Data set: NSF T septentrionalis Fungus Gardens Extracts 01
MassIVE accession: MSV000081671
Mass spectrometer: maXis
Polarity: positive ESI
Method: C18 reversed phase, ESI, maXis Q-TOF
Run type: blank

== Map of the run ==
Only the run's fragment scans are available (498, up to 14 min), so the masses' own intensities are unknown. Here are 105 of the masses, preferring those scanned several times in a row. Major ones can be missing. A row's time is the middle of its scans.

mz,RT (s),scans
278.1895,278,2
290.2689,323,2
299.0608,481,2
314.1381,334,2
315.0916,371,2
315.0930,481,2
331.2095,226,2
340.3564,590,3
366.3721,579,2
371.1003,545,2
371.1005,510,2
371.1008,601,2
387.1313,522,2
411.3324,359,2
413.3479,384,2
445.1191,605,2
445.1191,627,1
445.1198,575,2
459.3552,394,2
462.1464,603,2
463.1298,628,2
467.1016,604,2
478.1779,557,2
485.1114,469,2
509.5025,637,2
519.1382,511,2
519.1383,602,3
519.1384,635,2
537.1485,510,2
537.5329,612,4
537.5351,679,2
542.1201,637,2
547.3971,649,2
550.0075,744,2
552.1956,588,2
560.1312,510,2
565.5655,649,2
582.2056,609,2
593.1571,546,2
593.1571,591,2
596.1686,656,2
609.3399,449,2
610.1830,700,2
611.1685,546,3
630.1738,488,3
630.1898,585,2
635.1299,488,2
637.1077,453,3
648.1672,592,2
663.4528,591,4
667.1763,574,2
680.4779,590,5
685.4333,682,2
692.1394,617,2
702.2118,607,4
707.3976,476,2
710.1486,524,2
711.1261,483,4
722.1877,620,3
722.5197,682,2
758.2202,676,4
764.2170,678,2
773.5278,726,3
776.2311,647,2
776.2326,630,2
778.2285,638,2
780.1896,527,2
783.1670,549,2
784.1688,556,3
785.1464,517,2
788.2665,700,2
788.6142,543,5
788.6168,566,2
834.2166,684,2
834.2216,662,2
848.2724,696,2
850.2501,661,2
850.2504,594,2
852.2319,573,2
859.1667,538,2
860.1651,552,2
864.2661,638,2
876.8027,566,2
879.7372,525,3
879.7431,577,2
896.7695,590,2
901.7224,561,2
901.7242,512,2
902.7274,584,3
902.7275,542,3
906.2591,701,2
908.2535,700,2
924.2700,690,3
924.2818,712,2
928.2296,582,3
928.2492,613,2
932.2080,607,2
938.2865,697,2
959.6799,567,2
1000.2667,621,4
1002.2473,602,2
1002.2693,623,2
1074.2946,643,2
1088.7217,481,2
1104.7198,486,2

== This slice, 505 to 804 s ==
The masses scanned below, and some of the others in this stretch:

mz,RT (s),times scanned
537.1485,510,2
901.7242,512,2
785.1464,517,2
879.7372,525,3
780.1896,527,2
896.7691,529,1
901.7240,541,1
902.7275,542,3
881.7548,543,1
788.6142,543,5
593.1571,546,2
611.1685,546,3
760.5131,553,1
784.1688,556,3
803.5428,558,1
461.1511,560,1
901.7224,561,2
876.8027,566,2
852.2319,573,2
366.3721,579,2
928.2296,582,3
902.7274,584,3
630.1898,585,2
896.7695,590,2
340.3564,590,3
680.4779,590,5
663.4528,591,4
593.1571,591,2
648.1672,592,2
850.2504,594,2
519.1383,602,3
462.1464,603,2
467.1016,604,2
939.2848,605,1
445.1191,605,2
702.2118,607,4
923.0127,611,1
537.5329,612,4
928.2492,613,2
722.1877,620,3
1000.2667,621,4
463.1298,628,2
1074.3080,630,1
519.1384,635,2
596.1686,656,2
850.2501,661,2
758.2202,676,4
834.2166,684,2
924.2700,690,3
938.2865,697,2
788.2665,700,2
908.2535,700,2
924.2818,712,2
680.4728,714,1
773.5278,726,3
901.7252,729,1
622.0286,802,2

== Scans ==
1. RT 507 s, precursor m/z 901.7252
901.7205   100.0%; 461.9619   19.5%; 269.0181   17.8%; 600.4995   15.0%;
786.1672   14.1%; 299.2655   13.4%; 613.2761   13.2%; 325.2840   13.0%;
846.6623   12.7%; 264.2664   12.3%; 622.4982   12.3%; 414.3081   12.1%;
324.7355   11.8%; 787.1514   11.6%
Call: Ion formula probably C57H98NaO6+. Some main peaks are unassigned, so the spectrum may be mixed.

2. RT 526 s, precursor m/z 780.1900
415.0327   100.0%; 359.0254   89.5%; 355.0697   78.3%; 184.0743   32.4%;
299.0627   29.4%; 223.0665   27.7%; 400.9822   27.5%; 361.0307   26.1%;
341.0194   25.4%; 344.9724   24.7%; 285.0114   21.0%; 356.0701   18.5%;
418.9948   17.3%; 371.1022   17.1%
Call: Reads as siloxane background ion. Estimated probability 0.95.

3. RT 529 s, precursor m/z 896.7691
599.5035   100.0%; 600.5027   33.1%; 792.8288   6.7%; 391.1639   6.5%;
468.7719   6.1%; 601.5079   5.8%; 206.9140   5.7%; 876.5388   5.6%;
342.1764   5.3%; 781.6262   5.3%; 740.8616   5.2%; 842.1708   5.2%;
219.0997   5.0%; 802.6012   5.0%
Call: Lipid: TG 54:6 (C57H98O6, [M+NH4]+).
Peak assignments: 599.5035: C39H67O4+

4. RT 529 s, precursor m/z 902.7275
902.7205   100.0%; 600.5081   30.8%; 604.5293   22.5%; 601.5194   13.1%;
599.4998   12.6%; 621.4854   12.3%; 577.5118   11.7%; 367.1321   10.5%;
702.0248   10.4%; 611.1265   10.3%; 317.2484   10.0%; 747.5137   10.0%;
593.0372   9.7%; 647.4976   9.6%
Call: Ion formula probably C57H98NaO6+. The selected precursor is its M+1 isotope peak.

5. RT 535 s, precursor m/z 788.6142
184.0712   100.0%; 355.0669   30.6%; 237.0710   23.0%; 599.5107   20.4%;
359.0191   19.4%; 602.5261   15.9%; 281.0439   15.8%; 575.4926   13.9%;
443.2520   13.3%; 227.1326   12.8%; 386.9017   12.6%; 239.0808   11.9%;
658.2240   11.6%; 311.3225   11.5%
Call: Ion formula probably C44H87NO8P+.

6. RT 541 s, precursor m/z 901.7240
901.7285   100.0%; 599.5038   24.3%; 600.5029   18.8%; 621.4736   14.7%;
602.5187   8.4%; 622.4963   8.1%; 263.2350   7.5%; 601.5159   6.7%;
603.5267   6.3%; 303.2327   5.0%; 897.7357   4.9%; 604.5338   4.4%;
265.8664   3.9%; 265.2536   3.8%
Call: Ion formula probably C57H98NaO6+.

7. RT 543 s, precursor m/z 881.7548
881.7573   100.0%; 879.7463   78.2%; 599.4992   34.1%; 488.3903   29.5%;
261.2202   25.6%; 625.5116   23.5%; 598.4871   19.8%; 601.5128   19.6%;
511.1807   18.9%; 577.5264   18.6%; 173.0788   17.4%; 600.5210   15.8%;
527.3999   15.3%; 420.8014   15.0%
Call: Ion formula probably C55H102NaO6+. This spectrum alone may not be enough to confirm it.

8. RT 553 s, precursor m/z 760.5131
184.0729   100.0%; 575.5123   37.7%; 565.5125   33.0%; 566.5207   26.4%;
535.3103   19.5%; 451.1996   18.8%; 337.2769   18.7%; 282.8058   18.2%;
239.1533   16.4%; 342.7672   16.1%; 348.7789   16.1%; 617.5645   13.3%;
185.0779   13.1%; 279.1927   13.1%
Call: Likely formula C40H74NO10P ([M+H]+, ion C40H75NO10P+).

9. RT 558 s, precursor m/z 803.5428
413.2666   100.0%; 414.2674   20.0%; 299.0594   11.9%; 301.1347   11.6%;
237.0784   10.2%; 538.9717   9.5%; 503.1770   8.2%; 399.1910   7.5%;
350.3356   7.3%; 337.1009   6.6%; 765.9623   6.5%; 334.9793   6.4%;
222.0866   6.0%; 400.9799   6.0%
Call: Composition C48H76NaO8+; not identified further. Estimated probability 0.92. Class: Steroids and steroid derivatives.
Peak assignments: 399.1910: C25H28NaO3+

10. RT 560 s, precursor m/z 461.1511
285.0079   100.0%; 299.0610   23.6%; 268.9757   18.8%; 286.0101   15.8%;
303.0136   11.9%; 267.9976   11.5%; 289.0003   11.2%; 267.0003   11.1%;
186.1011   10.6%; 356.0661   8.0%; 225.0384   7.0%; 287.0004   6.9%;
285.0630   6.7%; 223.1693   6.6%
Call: Reads as siloxane background ion. Estimated probability 0.95.

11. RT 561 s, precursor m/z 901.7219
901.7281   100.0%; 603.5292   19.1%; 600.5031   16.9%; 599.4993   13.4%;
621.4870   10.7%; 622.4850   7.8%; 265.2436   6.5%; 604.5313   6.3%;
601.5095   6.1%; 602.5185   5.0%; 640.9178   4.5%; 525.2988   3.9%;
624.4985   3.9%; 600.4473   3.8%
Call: Ion formula probably C57H98NaO6+. A better scan would help confirm this.

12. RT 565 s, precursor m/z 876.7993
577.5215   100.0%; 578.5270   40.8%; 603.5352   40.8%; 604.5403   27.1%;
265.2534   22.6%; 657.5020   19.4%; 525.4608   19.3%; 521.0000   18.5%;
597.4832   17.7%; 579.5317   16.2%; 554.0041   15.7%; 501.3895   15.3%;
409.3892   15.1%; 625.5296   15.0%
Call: Level 3: TG 52:2 | C55H102O6 | [M+NH4]+.
Peak assignments: 265.2534: C18H33O+ | 603.5352: C39H71O4+ | 604.5403: C39H72O4+•

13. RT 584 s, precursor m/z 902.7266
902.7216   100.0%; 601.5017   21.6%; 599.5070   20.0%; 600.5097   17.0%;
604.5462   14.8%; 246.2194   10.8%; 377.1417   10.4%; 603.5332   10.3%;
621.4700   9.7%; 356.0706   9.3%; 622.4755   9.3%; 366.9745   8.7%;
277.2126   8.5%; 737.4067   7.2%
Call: Ion formula probably C57H98NaO6+. The selected precursor is its M+1 isotope peak.

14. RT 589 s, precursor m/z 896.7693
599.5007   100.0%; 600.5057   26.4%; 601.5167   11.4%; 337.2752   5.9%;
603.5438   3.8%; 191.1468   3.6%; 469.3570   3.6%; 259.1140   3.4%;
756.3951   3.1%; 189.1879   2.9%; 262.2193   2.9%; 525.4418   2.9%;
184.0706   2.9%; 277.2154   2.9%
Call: Level 3: TG 54:6 | C57H98O6 | [M+NH4]+. Sum composition; the individual chains are not resolved.
Peak assignments: 599.5007: C39H67O4+ | 601.5167: C39H69O4+

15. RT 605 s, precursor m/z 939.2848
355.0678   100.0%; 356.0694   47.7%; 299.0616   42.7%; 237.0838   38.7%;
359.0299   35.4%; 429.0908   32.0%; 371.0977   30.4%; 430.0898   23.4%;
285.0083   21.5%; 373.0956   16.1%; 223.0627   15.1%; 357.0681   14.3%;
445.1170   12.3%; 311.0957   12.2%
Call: Reads as siloxane background ion. Estimated probability 0.95.

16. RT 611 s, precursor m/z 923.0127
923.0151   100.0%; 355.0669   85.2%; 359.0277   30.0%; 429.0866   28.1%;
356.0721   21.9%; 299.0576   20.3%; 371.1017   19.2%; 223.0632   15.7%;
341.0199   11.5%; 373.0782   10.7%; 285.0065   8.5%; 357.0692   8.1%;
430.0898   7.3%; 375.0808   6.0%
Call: Reads as siloxane background ion. Estimated probability 0.95.

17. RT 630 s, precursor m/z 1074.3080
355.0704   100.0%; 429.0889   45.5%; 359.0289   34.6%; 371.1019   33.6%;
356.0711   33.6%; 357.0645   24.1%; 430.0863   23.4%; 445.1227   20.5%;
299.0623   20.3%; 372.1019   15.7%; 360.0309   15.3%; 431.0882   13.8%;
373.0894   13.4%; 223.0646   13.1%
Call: Reads as siloxane background ion. Estimated probability 0.95.

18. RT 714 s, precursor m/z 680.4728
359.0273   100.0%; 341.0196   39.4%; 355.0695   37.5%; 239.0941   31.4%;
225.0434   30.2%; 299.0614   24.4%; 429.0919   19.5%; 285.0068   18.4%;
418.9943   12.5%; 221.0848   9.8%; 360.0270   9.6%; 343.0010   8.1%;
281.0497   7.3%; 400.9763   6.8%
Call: Reads as siloxane background ion. Estimated probability 0.95.

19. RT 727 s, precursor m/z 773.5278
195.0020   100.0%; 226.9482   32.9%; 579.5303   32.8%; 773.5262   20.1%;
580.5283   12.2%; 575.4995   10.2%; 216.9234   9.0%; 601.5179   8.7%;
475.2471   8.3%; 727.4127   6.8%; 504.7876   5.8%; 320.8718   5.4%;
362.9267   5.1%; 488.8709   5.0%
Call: Likely formula C40H79O10P ([M+Na]+, ion C40H79NaO10P+). Estimated probability 0.75. Class: Glycerophospholipids.
Peak assignments: 195.0020: C3H9NaO6P+ | 575.4995: C35H68NaO4+ (loss of C5H11O6P) | 579.5303: C35H72NaO4+ (loss of C5H7O6P) | 773.5262: precursor

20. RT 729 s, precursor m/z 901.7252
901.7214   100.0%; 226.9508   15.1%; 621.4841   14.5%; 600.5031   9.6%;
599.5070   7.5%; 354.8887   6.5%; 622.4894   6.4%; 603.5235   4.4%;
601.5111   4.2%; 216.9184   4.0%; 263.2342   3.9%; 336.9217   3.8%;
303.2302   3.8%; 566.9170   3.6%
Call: Ion formula probably C57H98NaO6+.

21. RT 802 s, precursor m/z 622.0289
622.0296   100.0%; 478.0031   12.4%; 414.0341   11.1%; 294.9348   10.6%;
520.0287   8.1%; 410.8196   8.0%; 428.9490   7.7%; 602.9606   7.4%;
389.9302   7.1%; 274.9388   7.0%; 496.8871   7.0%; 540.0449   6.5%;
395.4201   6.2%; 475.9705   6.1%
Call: Losses from the precursor: C6H10O4 to 475.9705.

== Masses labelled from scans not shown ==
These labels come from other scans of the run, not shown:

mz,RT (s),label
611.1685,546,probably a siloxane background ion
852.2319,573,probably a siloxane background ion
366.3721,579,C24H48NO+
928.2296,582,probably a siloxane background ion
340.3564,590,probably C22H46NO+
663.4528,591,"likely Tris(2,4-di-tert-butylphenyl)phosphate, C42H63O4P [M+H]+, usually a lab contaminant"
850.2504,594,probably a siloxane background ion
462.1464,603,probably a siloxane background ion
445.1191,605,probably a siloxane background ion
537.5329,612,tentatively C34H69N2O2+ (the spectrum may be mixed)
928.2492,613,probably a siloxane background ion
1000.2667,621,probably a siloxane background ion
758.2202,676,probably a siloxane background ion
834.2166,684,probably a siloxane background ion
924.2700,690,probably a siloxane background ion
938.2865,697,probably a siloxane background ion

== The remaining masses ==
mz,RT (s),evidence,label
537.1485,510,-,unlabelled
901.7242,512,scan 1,tentatively C57H98NaO6+ (the spectrum may be mixed)
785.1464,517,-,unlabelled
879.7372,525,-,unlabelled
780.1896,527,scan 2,probably a siloxane background ion
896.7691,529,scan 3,"TG 54:6, C57H98O6 [M+NH4]+"
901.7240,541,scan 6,tentatively C57H98NaO6+
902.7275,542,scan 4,perhaps an isotope peak of C57H98NaO6+
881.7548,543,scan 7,tentatively C55H102NaO6+
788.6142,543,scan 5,tentatively C44H87NO8P+
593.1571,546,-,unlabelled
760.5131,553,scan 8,probably C40H74NO10P [M+H]+
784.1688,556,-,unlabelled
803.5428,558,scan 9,C48H76NaO8+
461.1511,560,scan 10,probably a siloxane background ion
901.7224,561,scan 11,tentatively C57H98NaO6+
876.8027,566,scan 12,"TG 52:2, C55H102O6 [M+NH4]+"
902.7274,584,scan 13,perhaps an isotope peak of C57H98NaO6+
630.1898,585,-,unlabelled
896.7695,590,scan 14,"TG 54:6, C57H98O6 [M+NH4]+"
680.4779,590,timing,"probably [M+NH4]+ of the molecule that gives 663.4528 (likely Tris(2,4-di-tert-butylphenyl)phosphate), usually a lab contaminant"
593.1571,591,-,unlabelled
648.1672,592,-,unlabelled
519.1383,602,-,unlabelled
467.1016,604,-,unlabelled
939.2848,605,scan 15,probably a siloxane background ion
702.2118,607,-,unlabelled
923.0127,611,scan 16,probably a siloxane background ion
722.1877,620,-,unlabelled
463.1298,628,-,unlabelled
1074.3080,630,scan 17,probably a siloxane background ion
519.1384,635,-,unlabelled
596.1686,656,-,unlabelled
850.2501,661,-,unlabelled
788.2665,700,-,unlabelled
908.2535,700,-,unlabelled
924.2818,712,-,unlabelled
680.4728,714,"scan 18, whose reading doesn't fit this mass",unlabelled
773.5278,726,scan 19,probably C40H79O10P [M+Na]+
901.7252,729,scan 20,tentatively C57H98NaO6+
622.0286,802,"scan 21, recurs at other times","unlabelled (perhaps background, or a peak's tail)"

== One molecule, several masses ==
- At 591 s, 2 masses probably come from one molecule, likely Tris(2,4-di-tert-butylphenyl)phosphate (C42H63O4P), usually a lab contaminant: 663.4528 [M+H]+ and 680.4779 [M+NH4]+.